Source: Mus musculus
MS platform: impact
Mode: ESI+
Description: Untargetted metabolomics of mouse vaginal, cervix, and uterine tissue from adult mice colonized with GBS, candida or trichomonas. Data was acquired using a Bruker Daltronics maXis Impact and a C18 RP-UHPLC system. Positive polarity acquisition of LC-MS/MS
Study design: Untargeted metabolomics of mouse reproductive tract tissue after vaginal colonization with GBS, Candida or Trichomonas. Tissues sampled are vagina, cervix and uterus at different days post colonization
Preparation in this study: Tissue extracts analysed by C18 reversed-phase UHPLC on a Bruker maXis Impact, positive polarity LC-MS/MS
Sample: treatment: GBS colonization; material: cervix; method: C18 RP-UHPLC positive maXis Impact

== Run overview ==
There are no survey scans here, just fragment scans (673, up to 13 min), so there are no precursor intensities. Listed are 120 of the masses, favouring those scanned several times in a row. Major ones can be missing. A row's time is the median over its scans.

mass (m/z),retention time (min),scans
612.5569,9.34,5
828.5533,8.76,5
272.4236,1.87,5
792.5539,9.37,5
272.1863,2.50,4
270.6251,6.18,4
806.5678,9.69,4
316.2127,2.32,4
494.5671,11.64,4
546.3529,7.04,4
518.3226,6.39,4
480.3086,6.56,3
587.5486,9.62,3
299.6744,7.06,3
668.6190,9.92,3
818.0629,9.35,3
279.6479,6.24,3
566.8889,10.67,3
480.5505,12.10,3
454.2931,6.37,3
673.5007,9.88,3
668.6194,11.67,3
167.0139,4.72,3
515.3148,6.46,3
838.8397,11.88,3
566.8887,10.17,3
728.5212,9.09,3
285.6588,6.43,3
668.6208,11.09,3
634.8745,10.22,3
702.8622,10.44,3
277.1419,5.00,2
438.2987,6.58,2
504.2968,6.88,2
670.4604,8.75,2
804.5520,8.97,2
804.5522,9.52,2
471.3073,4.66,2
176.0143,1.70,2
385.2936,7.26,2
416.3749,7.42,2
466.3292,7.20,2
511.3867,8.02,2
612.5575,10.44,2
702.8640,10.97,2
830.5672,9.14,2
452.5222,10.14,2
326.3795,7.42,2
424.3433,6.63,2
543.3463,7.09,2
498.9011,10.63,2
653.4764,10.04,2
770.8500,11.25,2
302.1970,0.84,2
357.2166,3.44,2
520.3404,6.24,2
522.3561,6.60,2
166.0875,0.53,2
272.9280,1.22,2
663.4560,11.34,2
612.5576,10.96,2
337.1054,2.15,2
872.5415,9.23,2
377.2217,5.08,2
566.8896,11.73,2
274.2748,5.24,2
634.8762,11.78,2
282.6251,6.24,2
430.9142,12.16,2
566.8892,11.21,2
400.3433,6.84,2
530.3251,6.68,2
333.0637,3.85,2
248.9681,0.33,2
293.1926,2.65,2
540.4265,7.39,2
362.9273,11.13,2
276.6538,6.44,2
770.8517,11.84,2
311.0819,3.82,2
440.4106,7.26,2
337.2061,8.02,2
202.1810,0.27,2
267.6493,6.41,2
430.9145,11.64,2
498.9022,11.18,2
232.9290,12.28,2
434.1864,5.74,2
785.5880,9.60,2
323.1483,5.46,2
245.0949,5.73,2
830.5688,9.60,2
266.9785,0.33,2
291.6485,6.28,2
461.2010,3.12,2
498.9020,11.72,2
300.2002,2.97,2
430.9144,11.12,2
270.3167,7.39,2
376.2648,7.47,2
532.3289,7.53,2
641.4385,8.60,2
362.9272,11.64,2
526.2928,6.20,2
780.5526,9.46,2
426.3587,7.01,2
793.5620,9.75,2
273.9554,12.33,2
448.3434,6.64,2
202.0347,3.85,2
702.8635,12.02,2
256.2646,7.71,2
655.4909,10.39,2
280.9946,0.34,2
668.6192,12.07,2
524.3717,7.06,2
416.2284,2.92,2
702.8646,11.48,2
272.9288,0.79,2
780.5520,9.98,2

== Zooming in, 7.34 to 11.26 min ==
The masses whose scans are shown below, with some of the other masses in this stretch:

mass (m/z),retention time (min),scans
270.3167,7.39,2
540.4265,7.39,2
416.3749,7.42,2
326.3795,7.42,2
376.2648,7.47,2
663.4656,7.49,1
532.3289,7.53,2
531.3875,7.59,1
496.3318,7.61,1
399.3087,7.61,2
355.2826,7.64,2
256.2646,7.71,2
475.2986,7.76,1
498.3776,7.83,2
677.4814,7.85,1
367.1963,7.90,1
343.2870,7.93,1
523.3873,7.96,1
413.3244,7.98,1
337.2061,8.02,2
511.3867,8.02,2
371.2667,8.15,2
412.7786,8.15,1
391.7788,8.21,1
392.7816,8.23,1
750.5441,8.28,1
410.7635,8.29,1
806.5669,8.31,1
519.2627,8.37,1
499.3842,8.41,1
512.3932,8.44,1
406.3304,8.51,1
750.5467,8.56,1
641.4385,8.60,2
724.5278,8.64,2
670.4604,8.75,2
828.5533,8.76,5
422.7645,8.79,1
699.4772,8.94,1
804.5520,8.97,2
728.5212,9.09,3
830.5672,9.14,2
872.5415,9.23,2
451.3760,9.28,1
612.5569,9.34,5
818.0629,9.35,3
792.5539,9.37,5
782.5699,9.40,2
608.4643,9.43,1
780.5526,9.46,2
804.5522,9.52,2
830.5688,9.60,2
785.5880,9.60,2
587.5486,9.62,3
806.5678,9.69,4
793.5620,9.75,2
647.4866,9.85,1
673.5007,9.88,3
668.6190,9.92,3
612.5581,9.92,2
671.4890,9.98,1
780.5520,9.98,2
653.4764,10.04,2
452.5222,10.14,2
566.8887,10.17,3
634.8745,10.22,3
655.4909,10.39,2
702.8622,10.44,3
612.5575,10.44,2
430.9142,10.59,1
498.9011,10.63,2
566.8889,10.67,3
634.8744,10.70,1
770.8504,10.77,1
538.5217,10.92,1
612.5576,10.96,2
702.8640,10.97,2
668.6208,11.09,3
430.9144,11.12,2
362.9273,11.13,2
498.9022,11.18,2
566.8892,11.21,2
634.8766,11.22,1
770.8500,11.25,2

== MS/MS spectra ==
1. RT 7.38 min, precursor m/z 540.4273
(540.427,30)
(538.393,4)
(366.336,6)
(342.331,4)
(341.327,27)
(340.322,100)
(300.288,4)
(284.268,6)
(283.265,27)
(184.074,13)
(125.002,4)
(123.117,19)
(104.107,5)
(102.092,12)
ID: Ion C31H58NO6+, likely [M+H]+ of C31H57NO6; structure open. Likely class: Fatty Acyls.
Possible structures for C31H57NO6 [M+H]+ (probability):
CCCCCCCCCCCCCCCC(=O)OCCN1C(C)(C)CC(OC(=O)CCC(=O)O)CC1(C)C (in silico): 0.23
not listed: 0.77
Peaks:
540.427 = C31H58NO6+ (precursor)
340.322 = C21H42NO2+
283.265 = C18H35O2+
123.117 = C9H15+
104.107 = C5H14NO+
102.092 = C5H12NO+

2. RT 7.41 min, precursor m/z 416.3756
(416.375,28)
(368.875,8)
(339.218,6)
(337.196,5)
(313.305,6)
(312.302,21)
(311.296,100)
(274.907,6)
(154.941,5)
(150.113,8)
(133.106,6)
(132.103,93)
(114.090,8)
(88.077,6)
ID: Best ion formula, uncertain: C24H50NO4+. Another ion of the same compound would help confirm this.
Peaks:
416.375 = C24H50NO4+ (precursor)
311.296 = C20H39O2+
150.113 = C6H16NO3+
132.103 = C6H14NO2+
88.077 = C4H10NO+

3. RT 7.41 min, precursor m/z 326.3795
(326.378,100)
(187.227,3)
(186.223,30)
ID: Tentatively Didecyl-dimethylammonium, CCCCCCCCCC[N+](C)(C)CCCCCCCCCC or a related isomer (C22H48N, [M]+). Likely class: Organonitrogen compounds. This scan alone may not settle the call.
Peaks:
326.378 = C22H48N+ (precursor)
186.223 = C12H28N+

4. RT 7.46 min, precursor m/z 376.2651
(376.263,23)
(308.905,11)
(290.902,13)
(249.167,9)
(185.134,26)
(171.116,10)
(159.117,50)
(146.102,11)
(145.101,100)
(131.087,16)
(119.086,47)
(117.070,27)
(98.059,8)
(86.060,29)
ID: Best ion formula, uncertain: C26H34NO+.
Peaks:
376.263 = C26H34NO+ (precursor)
185.134 = C14H17+
159.117 = C12H15+
145.101 = C11H13+
131.087 = C10H11+
119.086 = C9H11+
117.070 = C9H9+
86.060 = C4H8NO+

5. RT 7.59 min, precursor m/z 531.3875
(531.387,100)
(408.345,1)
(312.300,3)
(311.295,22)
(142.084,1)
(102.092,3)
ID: Ion C27H56NaO8+, likely [M+Na]+ of C27H56O8; structure open. Likely class: Organooxygen compounds. Another ion of the same compound would help confirm this.
Peaks:
531.387 = C27H56NaO8+ (precursor)
311.295 = C20H39O2+

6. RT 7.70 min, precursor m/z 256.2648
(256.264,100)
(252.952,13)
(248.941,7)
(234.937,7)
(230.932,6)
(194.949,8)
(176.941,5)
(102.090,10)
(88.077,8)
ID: Composition C16H34NO+; not identified further. This scan alone may not settle the call.

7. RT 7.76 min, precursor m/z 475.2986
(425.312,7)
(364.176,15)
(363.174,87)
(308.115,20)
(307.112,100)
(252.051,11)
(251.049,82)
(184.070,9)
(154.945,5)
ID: Best ion formula, uncertain: C28H44O4P+. This scan alone may not settle the call.
Peaks:
363.174 = C20H28O4P+
251.049 = C12H12O4P+

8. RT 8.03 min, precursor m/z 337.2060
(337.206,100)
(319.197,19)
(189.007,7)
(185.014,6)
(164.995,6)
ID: Best ion formula, uncertain: C19H30ClN2O+. This scan alone may not settle the call.

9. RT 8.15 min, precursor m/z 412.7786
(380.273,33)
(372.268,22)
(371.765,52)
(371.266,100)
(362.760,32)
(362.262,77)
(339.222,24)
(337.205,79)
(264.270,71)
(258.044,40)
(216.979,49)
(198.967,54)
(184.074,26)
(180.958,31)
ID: Not annotated.

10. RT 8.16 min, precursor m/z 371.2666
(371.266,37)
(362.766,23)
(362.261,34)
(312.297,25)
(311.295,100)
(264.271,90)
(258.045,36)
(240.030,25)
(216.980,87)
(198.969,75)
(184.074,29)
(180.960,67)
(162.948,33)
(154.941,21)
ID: No confident match or formula.

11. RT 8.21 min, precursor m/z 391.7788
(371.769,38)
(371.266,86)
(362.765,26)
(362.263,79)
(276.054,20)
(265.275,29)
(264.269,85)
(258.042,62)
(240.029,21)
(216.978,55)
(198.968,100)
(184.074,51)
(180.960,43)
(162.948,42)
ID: Unknown.

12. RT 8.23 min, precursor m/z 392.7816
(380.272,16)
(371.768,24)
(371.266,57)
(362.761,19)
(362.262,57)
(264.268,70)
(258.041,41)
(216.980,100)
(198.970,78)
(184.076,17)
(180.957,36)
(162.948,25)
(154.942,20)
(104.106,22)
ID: No confident match or formula.

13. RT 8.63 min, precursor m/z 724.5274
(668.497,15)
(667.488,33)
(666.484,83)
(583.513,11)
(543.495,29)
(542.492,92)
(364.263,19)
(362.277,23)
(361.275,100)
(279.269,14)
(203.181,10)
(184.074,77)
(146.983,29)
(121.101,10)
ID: Composition C41H75NO7P+; not identified further.

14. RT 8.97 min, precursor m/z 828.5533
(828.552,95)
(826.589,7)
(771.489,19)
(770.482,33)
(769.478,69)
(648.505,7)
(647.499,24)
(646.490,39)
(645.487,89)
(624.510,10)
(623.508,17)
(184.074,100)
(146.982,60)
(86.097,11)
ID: Best ion formula, uncertain: C46H80NNaO8P+. Likely class: Glycerophospholipids.
Peaks:
828.552 = C46H80NNaO8P+ (precursor)
769.478 = C43H71NaO8P+
624.510 = C35H72NNaO4P+
623.508 = C41H67O4+
146.982 = C2H5NaO4P+
86.097 = C5H12N+

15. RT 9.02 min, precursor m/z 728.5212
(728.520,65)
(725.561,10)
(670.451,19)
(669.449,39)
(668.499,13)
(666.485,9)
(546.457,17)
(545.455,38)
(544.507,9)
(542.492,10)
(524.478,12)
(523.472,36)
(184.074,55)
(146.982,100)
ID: Ion C38H76NNaO8P+, likely [M+Na]+ of C38H76NO8P; structure open. Likely class: Glycerophospholipids.
Peaks:
728.520 = C38H76NNaO8P+ (precursor)
669.449 = C35H67NaO8P+
668.499 = C36H72NNaO6P+
666.485 = C36H70NNaO6P+
545.455 = C33H62NaO4+
544.507 = C34H67NNaO2+
542.492 = C34H65NNaO2+
146.982 = C2H5NaO4P+

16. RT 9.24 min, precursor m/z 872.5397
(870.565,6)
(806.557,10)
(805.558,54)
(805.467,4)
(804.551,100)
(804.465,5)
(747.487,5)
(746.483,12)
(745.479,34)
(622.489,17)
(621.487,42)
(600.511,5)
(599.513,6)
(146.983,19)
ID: Best ion formula, uncertain: C47H80NNaO10P+. Another ion of the same compound would help confirm this.
Peaks:
600.511 = C33H72NNaO4P+
146.983 = C2H5NaO4P+

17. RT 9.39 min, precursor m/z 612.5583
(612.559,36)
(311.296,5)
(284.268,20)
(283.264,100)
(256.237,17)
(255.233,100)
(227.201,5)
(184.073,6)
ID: Best ion formula, uncertain: C37H74NO5+. This scan alone may not settle the call.
Possible structures for C37H74NO5 [M]+ (probability):
CCCCCCCCCCCCCCCC(=O)OCC[N+](C)(CCO)CCOC(=O)CCCCCCCCCCCCC (in silico): 0.10
not listed: 0.90
Peaks:
612.559 = C37H74NO5+ (precursor)
311.296 = C20H39O2+
283.264 = C18H35O2+
255.233 = C16H31O2+
227.201 = C14H27O2+

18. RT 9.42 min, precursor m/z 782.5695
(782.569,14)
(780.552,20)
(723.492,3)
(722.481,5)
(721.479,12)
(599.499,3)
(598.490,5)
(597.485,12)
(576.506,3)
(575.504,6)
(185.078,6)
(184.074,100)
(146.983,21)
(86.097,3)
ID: Best ion formula, uncertain: C44H81NO8P+.
Peaks:
782.569 = C44H81NO8P+ (precursor)
597.485 = C32H70O7P+
575.504 = C37H67O4+
184.074 = C5H15NO4P+

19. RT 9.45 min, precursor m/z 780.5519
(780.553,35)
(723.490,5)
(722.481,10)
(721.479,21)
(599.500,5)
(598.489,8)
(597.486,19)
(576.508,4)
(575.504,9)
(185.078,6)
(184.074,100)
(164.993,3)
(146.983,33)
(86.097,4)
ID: Best ion formula, uncertain: C42H80NNaO8P+. Likely class: Glycerophospholipids.
Peaks:
780.553 = C42H80NNaO8P+ (precursor)
721.479 = C39H71NaO8P+
146.983 = C2H5NaO4P+
86.097 = C5H12N+

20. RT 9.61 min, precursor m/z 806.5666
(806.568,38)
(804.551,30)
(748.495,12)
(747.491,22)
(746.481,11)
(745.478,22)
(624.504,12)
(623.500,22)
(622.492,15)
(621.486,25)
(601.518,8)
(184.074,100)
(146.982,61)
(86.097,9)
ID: Ion C46H81NO8P+, likely [M+H]+ of C46H80NO8P; structure open. This scan alone may not settle the call.
Peaks:
806.568 = C46H81NO8P+ (precursor)
748.495 = C42H71NO8P+
624.504 = C40H66NO4+
621.486 = C34H70O7P+
184.074 = C5H15NO4P+
86.097 = C5H12N+

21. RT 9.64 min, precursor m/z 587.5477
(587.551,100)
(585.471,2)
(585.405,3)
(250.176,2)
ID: Reads as inorganic or metal-containing ion. This scan alone may not settle the call.

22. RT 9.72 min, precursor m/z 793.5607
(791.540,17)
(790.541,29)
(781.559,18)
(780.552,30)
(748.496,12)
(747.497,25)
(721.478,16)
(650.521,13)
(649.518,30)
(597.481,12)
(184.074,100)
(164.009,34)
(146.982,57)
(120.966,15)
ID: Best ion formula, uncertain: C45H79NO8P+. The selected precursor is its M+1 isotope peak.

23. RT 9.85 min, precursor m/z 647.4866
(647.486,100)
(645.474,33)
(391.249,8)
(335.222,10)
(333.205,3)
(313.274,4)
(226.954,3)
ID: Best ion formula, uncertain: C37H68NaO7+.

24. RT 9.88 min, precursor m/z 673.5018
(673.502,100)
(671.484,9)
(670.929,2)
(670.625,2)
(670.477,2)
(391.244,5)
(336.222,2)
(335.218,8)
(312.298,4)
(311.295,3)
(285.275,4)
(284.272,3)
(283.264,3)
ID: Best ion formula, uncertain: C39H70NaO7+. This scan alone may not settle the call.

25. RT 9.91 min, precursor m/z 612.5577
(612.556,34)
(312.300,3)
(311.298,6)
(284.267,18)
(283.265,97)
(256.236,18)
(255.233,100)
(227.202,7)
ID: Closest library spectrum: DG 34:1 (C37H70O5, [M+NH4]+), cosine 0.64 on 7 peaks; too weak to name it. Candidate ion formulas, none certain: C37H74NO5+, score 0.71. If C37H74NO5+: assigned ions: 283.265 C18H35O2+, 255.233 C16H31O2+, 227.202 C14H27O2+.

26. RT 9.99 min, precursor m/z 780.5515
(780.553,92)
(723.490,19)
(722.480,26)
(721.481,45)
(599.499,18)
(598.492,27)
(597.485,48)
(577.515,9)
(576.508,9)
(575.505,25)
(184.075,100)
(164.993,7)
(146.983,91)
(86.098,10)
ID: Best ion formula, uncertain: C42H80NNaO8P+. Likely class: Glycerophospholipids.
Peaks:
780.553 = C42H80NNaO8P+ (precursor)
721.481 = C39H71NaO8P+
164.993 = C2H7NaO5P+
146.983 = C2H5NaO4P+
86.098 = C5H12N+

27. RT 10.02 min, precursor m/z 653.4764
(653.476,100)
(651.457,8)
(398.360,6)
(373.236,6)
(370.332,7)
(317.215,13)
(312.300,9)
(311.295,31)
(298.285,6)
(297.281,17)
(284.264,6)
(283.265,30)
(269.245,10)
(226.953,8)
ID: Best ion formula, uncertain: C39H66NaO6+. Another ion of the same compound would help confirm this.
Peaks:
653.476 = C39H66NaO6+ (precursor)
373.236 = C21H34NaO4+
311.295 = C20H39O2+
297.281 = C19H37O2+
283.265 = C18H35O2+

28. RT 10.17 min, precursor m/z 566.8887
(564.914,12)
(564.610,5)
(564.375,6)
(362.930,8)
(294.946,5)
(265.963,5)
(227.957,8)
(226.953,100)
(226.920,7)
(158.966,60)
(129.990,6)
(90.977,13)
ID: Reads as salt cluster ion.

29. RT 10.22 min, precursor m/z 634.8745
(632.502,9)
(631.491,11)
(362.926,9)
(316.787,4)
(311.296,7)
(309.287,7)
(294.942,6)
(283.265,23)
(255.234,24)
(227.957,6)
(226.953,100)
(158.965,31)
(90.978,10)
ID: Reads as salt cluster ion.

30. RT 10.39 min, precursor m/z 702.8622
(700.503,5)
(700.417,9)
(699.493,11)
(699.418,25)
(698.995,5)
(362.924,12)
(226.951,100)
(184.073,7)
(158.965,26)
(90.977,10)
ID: Reads as salt cluster ion. This scan alone may not settle the call.

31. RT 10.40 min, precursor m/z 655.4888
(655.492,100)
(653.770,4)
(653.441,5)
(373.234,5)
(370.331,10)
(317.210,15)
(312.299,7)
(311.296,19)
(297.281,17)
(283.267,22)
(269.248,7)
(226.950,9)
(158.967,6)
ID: Best ion formula, uncertain: C39H68NaO6+. This scan alone may not settle the call.

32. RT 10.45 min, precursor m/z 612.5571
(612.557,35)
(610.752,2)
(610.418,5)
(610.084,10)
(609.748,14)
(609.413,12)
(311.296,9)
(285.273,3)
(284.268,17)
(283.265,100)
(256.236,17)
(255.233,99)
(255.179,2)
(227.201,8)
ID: Best ion formula, uncertain: C37H74NO5+.
Peaks:
612.557 = C37H74NO5+ (precursor)
311.296 = C20H39O2+
283.265 = C18H35O2+
255.233 = C16H31O2+
227.201 = C14H27O2+

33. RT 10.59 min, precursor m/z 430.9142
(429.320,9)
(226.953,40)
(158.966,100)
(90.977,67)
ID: Reads as salt cluster ion.

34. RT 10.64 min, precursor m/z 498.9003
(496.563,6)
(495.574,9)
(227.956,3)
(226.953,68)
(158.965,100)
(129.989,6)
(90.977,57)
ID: Reads as salt cluster ion.

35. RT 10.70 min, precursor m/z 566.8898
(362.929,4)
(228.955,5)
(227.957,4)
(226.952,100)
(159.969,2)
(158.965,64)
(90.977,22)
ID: Reads as salt cluster ion.

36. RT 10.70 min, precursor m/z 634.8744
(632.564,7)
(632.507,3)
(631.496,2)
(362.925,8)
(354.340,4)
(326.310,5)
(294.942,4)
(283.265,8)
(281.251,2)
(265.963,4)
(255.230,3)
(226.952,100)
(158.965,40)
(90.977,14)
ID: Reads as salt cluster ion.

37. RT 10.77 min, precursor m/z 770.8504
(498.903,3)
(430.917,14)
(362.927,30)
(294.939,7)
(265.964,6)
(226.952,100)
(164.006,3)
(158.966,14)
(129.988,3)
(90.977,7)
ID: Reads as salt cluster ion. This scan alone may not settle the call.

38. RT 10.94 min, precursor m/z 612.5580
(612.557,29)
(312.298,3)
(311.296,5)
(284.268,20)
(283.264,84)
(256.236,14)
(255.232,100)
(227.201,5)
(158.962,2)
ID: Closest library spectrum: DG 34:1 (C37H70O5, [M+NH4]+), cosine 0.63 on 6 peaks; too weak to name it. Candidate ion formulas, none certain: C37H74NO5+, score 0.82. Top candidate: [M+NH4]+ of C37H70O5. If C37H74NO5+: fragment formulas: 311.296 C20H39O2+, 283.264 C18H35O2+, 255.232 C16H31O2+, 227.201 C14H27O2+.

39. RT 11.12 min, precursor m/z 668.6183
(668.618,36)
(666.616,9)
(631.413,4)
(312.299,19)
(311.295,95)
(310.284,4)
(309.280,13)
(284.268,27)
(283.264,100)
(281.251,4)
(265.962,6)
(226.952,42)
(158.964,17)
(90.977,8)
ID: Best ion formula, uncertain: C41H82NO5+.
Peaks:
668.618 = C41H82NO5+ (precursor)
311.295 = C20H39O2+
309.280 = C20H37O2+
283.264 = C18H35O2+

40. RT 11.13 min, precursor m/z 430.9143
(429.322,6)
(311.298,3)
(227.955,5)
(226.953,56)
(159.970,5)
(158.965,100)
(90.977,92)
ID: Reads as salt cluster ion.

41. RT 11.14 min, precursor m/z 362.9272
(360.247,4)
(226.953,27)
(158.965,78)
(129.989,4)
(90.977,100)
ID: Reads as salt cluster ion.

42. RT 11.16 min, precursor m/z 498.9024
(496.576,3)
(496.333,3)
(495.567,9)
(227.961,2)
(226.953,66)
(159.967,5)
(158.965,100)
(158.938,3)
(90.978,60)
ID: Reads as salt cluster ion.

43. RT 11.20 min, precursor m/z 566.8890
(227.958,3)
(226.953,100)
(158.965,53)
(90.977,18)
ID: Reads as salt cluster ion.

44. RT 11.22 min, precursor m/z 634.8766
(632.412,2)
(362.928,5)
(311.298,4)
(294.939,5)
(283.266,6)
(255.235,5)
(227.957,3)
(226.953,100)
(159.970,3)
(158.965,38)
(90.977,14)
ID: Reads as salt cluster ion.

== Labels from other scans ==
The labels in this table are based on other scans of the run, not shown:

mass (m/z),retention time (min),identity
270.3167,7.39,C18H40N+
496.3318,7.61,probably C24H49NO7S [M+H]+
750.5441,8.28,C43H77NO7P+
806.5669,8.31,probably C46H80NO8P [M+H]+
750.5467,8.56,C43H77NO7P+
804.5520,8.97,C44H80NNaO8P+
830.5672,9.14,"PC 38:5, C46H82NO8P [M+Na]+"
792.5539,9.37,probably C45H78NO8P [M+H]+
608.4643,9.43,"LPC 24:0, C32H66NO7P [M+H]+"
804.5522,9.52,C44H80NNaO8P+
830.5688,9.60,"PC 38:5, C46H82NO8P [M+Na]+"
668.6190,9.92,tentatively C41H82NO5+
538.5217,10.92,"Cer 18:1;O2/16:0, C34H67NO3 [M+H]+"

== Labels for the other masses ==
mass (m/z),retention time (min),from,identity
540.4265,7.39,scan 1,probably C31H57NO6 [M+H]+
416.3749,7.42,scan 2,tentatively C24H50NO4+
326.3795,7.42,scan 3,"tentatively Didecyl-dimethylammonium or an isomer, C22H48N [M]+, usually a lab contaminant"
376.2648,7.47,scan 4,tentatively C26H34NO+
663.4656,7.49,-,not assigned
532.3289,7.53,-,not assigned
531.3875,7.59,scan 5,probably C27H56O8 [M+Na]+
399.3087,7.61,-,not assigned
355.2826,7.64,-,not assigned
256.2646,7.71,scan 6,probably C16H34NO+
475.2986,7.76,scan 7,tentatively C28H44O4P+
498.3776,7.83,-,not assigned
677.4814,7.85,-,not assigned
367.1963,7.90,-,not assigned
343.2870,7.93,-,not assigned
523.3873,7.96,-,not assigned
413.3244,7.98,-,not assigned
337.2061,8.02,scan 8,tentatively C19H30ClN2O+
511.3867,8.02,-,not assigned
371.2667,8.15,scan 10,not assigned
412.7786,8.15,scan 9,not assigned
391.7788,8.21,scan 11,not assigned
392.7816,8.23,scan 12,not assigned
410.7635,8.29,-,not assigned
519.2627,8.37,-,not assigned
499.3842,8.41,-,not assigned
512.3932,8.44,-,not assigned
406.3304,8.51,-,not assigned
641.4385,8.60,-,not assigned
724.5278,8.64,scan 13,probably C41H75NO7P+
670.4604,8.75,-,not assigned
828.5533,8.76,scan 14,tentatively C46H80NNaO8P+
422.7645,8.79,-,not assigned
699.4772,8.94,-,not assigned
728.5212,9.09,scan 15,probably C38H76NO8P [M+Na]+
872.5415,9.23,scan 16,tentatively C47H80NNaO10P+
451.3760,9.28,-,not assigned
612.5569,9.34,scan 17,tentatively C37H74NO5+
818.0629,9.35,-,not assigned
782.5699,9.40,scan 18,tentatively C44H81NO8P+
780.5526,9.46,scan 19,tentatively C42H80NNaO8P+
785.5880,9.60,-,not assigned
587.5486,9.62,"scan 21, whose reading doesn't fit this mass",not assigned
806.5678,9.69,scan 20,probably C46H80NO8P [M+H]+
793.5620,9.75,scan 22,perhaps an isotope peak of C45H79NO8P+
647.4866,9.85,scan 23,tentatively C37H68NaO7+
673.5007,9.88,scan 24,tentatively C39H70NaO7+
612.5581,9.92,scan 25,not assigned
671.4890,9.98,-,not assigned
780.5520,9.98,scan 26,tentatively C42H80NNaO8P+
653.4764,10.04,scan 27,tentatively C39H66NaO6+
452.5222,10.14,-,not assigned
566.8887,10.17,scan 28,probably a salt cluster ion
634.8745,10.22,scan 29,probably a salt cluster ion
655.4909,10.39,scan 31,tentatively C39H68NaO6+
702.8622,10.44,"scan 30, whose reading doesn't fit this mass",not assigned
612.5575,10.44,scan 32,tentatively C37H74NO5+
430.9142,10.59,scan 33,probably a salt cluster ion
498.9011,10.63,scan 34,probably a salt cluster ion
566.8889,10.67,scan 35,probably a salt cluster ion
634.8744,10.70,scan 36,probably a salt cluster ion
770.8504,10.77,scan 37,probably a salt cluster ion
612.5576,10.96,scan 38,not assigned
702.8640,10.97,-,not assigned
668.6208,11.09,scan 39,tentatively C41H82NO5+
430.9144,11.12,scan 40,probably a salt cluster ion
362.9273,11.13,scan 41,probably a salt cluster ion
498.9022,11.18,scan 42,probably a salt cluster ion
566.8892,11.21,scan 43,probably a salt cluster ion
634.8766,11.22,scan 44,probably a salt cluster ion
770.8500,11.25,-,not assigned